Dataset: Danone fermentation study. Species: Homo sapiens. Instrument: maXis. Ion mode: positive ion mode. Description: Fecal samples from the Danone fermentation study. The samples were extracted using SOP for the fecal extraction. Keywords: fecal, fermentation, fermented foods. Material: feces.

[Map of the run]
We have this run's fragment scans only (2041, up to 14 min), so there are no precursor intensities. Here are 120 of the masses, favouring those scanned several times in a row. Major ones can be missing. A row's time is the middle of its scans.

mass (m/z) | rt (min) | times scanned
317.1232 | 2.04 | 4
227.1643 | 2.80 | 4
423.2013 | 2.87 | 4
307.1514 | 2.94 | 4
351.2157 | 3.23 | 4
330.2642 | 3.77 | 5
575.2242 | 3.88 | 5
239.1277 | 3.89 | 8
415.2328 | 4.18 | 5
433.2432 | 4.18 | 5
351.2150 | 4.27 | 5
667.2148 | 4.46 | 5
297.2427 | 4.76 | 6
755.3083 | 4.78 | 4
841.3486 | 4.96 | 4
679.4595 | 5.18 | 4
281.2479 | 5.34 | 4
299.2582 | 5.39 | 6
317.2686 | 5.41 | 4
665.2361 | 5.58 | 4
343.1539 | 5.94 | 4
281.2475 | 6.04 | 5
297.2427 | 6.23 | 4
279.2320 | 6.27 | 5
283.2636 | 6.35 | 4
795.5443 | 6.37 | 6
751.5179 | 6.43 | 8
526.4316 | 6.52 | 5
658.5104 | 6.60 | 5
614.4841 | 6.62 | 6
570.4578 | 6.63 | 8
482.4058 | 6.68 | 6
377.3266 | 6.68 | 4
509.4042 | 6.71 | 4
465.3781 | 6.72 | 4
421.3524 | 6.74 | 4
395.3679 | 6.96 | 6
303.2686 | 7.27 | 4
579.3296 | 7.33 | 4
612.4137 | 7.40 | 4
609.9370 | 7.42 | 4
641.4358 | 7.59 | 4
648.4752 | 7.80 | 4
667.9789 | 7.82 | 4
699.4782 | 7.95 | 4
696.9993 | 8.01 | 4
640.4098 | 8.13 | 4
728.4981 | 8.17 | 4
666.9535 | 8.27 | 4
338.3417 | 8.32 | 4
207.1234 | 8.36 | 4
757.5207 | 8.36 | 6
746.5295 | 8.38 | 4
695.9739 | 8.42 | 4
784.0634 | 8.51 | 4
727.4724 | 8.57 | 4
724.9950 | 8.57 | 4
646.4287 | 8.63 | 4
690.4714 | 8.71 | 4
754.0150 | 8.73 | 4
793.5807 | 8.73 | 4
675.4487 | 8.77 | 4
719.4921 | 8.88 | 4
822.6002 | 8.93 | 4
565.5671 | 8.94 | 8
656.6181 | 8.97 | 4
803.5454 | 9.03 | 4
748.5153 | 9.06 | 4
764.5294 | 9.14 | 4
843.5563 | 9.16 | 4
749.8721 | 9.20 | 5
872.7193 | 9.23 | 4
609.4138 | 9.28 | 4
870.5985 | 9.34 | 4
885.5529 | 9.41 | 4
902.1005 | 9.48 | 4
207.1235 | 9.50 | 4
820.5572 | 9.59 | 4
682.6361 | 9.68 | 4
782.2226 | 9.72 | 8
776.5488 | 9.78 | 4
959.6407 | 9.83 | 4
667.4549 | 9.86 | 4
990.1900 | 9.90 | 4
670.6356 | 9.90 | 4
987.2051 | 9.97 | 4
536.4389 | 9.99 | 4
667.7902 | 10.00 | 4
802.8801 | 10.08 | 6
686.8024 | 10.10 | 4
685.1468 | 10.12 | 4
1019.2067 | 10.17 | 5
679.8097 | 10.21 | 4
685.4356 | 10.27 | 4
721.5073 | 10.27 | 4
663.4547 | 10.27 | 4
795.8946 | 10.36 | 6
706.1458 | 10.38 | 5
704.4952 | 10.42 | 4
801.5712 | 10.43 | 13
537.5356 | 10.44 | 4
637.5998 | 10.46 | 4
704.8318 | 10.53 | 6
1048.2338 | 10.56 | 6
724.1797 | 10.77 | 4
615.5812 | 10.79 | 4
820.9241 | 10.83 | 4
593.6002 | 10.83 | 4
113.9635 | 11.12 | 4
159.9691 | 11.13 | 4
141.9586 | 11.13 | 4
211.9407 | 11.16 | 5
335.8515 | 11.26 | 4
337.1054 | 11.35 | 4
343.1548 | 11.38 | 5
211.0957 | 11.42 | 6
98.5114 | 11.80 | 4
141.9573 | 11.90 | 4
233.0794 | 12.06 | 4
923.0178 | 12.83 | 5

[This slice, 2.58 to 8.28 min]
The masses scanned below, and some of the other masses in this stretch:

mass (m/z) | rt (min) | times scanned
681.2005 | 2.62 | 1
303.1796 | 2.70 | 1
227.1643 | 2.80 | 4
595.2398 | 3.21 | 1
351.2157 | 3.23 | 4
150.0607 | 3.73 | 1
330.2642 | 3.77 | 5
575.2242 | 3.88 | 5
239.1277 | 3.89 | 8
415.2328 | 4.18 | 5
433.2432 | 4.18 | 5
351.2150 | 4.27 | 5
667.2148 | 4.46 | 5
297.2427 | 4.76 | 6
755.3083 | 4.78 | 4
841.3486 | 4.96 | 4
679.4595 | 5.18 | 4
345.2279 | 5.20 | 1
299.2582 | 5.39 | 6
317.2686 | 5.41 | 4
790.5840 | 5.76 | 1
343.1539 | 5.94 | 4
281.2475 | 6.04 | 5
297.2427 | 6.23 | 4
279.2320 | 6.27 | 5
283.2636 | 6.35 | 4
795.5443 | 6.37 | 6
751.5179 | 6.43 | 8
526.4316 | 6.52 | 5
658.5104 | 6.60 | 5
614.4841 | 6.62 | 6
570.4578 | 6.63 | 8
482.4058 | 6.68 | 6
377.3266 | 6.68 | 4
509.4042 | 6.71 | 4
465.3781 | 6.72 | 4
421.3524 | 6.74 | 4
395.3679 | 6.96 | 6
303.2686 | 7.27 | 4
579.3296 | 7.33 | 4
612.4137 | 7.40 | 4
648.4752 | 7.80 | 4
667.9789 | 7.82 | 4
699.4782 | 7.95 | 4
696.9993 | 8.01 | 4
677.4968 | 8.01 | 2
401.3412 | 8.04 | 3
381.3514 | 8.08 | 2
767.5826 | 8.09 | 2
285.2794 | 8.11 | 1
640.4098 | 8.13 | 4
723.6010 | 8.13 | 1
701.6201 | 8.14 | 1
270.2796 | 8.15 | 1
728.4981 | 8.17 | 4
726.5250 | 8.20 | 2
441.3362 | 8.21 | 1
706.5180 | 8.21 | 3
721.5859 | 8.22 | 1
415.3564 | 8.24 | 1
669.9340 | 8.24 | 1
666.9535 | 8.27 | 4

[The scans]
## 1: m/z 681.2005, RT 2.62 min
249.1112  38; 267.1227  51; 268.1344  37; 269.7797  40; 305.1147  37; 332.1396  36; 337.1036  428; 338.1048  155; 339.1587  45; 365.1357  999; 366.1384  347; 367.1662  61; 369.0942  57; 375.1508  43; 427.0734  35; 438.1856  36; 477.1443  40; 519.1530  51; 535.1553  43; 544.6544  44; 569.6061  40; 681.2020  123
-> Formula candidates: C29H38NaO17+, score 0.21.

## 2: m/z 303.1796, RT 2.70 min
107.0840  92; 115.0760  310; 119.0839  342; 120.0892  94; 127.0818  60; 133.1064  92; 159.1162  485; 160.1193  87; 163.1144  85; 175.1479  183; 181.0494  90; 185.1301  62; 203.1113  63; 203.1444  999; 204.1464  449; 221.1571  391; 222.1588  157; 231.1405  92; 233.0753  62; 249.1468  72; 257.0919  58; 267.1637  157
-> Tentative composition C15H27O6+. This scan alone may not settle the call.

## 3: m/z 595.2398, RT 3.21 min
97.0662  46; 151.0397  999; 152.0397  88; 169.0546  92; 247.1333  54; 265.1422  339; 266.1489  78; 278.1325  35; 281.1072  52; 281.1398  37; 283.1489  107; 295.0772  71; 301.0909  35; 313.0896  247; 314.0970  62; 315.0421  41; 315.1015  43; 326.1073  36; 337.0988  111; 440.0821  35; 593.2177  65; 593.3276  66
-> C29H39O13+; most likely C29H38O13 as [M+H]+. No structure assigned.
Possible structures for C29H38O13 [M+H]+ (probability):
  COc1cc(C(=O)OCC2OC(OC3CC4(C)COC(C)(C3)C4(O)C=CC(C)=CC(=O)O)C(O)C(O)C2O)ccc1O, p=0.32
  something else, p=0.68
Peak assignments:
  337.0988 = C9H21O13+
  315.1015 = C21H15O3+
  313.0896 = C14H17O8+
  283.1489 = C22H19+
  265.1422 = C15H21O4+
  247.1333 = C15H19O3+
  151.0397 = C8H7O3+

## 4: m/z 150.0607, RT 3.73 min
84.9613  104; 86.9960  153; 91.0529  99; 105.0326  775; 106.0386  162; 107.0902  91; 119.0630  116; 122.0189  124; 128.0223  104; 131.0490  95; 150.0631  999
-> Tentative composition C7H10NaO2+. What was isolated is the M+1 isotope of that ion.

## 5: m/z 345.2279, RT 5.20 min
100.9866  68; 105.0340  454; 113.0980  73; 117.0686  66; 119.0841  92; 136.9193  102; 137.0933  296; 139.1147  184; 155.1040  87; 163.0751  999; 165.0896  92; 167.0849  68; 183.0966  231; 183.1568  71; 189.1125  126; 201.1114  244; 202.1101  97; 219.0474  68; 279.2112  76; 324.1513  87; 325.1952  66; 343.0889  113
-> Formula candidates: C18H33O6+, score 0.25.

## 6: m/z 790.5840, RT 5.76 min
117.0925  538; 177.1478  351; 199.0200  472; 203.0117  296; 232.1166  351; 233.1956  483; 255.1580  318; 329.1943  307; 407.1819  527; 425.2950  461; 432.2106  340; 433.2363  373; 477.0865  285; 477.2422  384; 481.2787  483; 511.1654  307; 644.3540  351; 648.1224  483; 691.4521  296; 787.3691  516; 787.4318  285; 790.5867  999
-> Tentative composition C39H84NO14+. Another ion of the same compound would help confirm this. Some main peaks are unassigned, so the spectrum may be mixed.

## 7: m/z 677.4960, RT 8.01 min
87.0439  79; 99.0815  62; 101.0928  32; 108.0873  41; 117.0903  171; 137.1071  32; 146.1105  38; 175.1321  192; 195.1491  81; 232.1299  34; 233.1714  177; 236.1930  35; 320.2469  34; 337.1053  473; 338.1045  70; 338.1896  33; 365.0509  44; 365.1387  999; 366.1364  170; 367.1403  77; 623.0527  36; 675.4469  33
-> Tentative composition C40H69O8+. This scan alone may not settle the call.

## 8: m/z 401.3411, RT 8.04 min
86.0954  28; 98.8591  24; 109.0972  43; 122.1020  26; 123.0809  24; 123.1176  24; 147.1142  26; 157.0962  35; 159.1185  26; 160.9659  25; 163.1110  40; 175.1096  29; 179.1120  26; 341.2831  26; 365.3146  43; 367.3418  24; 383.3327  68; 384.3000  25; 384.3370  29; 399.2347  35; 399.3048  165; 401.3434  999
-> Low-mass fragments fit 123.1176 C9H15+, 123.0809 C8H11O+, 86.0954 C5H12N+. Commonly read as 86.0954 (leucine or isoleucine immonium), though other structures fit.

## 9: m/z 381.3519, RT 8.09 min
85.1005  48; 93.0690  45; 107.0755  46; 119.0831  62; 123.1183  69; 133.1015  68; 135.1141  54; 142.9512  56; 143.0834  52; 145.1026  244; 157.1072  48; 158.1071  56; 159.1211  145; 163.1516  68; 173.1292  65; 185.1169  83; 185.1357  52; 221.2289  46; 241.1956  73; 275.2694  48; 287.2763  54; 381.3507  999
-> Ion formula C28H45+; adduct and structure open. This scan alone may not settle the call.

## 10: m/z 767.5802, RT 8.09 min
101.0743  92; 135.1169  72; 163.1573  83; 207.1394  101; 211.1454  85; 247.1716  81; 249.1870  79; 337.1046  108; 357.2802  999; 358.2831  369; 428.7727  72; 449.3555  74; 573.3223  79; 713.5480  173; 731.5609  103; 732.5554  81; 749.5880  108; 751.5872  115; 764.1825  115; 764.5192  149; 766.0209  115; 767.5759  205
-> C48H79O7+; most likely C48H78O7 as [M+H]+. No structure assigned. Class: Steroids and steroid derivatives.
Possible structures for C48H78O7 [M+H]+ (probability):
  CC(CCC(=O)OC1CCC2(C)C(C1)CC(O)C1C2CCC2(C)C(C(C)CCC(=O)O)CCC12)C1CCC2C3C(O)CC4CC(O)CCC4(C)C3CCC12C, p=0.10
  CC(CCC(=O)OC(=O)CCC(C)C1CCC2C3C(O)CC4CC(O)CCC4(C)C3CCC12C)C1CCC2C3C(O)CC4CC(O)CCC4(C)C3CCC12C, p=0.04
  something else, p=0.86
Peak assignments:
  767.5759 = precursor
  731.5609 = C48H75O5+ (2 H2O lost)
  713.5480 = C48H73O4+ (3 H2O lost)
  357.2802 = C24H37O2+
  135.1169 = C10H15+

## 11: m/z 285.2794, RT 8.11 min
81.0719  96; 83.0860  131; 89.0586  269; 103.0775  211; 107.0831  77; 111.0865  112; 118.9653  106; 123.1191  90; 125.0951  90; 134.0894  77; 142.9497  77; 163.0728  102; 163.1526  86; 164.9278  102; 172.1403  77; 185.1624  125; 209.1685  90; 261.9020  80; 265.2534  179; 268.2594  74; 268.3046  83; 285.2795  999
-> Tentative composition C18H37O2+.

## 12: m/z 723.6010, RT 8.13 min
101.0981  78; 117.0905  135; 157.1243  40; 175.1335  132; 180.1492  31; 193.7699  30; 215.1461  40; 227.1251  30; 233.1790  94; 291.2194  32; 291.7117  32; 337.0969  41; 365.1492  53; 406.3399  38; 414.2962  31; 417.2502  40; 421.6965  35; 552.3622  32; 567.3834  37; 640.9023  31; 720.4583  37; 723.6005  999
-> Tentative composition C44H80N2NaO4+. Another ion of the same compound would help confirm this.

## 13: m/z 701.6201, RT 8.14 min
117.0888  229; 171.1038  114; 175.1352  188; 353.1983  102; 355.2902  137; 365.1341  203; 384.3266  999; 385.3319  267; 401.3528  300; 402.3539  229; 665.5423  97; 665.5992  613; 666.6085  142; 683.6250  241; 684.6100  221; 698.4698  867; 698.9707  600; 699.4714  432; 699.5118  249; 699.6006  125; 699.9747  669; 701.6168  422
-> Tentative composition C44H81N2O4+.

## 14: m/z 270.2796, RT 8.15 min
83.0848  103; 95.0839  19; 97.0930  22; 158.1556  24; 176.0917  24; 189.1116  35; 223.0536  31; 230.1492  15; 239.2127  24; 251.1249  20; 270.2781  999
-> Tentative composition C17H36NO+.

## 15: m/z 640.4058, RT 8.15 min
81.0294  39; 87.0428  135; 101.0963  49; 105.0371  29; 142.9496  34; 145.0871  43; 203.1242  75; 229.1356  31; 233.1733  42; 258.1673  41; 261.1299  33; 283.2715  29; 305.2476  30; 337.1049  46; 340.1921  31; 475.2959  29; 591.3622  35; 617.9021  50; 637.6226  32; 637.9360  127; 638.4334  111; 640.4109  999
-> Low-mass fragments fit 101.0963 C6H13O+.

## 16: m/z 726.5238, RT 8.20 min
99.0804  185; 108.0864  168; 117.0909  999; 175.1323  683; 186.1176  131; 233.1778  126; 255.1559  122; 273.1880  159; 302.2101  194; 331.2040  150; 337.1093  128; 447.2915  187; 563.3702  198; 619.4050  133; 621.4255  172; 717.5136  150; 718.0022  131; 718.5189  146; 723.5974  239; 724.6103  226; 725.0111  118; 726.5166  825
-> Low-mass fragments fit 117.0909 C6H13O2+, 99.0804 C6H11O+.

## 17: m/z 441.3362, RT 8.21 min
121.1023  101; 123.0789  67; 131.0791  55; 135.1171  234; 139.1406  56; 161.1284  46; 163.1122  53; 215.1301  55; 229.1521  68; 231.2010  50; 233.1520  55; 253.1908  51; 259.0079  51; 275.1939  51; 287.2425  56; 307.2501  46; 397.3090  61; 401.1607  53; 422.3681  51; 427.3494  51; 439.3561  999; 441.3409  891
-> Low-mass fragments fit 163.1122 C11H15O+, 135.1171 C10H15+.

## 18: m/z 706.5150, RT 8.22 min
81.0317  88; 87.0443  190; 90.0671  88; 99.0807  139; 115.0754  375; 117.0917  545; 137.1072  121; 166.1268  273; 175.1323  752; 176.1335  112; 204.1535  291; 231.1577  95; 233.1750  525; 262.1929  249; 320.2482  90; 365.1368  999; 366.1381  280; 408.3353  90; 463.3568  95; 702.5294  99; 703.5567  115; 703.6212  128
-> Low-mass fragments fit 137.1072 C8H13N2+, 117.0917 C6H13O2+, 115.0754 C6H11O2+, 99.0807 C6H11O+, 87.0443 C4H7O2+.

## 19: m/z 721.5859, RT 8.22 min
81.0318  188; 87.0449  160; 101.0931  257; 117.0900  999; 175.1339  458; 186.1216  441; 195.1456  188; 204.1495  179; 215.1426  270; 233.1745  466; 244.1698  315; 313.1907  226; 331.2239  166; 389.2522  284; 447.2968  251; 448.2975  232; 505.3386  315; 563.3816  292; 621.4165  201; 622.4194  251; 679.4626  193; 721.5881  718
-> No confident match or formula.

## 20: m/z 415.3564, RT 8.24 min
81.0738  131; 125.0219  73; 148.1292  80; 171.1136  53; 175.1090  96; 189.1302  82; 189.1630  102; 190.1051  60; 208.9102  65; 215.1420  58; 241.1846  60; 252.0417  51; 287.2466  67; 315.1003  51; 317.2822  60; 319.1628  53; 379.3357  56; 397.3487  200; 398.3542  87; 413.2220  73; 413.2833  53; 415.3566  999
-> Tentative composition C28H47O2+.

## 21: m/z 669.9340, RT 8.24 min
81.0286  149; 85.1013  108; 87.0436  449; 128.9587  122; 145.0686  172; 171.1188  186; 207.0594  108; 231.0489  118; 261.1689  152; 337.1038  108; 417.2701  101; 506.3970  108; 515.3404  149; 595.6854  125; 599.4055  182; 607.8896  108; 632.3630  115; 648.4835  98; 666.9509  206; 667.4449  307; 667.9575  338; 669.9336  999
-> Low-mass fragments fit 87.0436 C4H7O2+, 85.1013 C6H13+.

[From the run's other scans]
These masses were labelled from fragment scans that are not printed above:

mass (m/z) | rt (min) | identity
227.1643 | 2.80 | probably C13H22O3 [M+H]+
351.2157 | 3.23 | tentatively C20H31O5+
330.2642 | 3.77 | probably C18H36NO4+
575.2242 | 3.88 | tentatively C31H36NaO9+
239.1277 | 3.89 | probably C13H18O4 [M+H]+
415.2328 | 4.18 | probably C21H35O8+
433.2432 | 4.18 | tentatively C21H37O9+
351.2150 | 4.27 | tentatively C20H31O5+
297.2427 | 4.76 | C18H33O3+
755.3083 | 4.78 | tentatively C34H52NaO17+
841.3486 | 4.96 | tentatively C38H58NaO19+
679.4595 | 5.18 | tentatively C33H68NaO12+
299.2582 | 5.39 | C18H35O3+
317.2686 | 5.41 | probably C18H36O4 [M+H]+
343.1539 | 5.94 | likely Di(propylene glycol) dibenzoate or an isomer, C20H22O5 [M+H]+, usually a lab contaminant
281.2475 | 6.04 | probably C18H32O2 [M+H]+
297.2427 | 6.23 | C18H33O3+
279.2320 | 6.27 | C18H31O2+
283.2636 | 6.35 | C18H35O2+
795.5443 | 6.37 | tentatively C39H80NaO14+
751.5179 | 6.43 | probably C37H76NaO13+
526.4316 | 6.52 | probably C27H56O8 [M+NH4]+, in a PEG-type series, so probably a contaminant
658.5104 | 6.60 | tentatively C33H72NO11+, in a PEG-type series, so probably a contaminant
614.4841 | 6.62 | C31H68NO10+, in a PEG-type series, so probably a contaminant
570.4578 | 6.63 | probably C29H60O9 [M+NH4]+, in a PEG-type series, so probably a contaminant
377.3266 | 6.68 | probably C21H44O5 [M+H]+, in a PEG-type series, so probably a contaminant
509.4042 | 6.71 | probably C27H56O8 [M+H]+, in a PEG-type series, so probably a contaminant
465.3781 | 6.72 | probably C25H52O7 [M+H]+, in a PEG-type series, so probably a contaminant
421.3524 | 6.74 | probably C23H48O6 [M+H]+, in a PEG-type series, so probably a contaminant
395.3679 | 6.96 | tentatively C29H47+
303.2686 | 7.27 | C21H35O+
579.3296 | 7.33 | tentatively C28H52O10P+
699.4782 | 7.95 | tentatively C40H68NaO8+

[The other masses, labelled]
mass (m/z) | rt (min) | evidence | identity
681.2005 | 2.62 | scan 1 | not assigned
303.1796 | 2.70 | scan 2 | tentatively C15H27O6+
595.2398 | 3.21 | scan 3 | probably C29H38O13 [M+H]+
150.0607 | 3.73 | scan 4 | perhaps an isotope peak of C7H10NaO2+
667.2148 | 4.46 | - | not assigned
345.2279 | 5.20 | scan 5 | not assigned
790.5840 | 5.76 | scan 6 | tentatively C39H84NO14+ (the spectrum may be mixed)
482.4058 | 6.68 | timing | probably [M+NH4]+ of the molecule that gives 465.3781 (C25H52O7), in a PEG-type series, so probably a contaminant
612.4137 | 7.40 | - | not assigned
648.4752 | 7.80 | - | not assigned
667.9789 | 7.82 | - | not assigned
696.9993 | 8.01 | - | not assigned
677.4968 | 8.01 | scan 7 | tentatively C40H69O8+
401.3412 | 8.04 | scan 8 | not assigned
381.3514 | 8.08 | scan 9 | probably C28H45+
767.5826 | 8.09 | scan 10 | probably C48H78O7 [M+H]+
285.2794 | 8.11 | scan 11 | tentatively C18H37O2+
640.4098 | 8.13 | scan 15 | not assigned
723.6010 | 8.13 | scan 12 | tentatively C44H80N2NaO4+
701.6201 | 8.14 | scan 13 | tentatively C44H81N2O4+
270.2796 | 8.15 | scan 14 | tentatively C17H36NO+
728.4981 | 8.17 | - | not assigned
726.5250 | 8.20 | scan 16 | not assigned
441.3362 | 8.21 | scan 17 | not assigned
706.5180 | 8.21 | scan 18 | not assigned
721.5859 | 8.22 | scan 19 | not assigned
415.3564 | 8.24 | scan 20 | tentatively C28H47O2+
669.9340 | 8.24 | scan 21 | not assigned
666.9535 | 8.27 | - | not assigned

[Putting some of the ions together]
- At 6.72 min, 2 masses probably come from one molecule, C25H52O7, in a PEG-type series, so probably a contaminant: 465.3781 [M+H]+ and 482.4058 [M+NH4]+.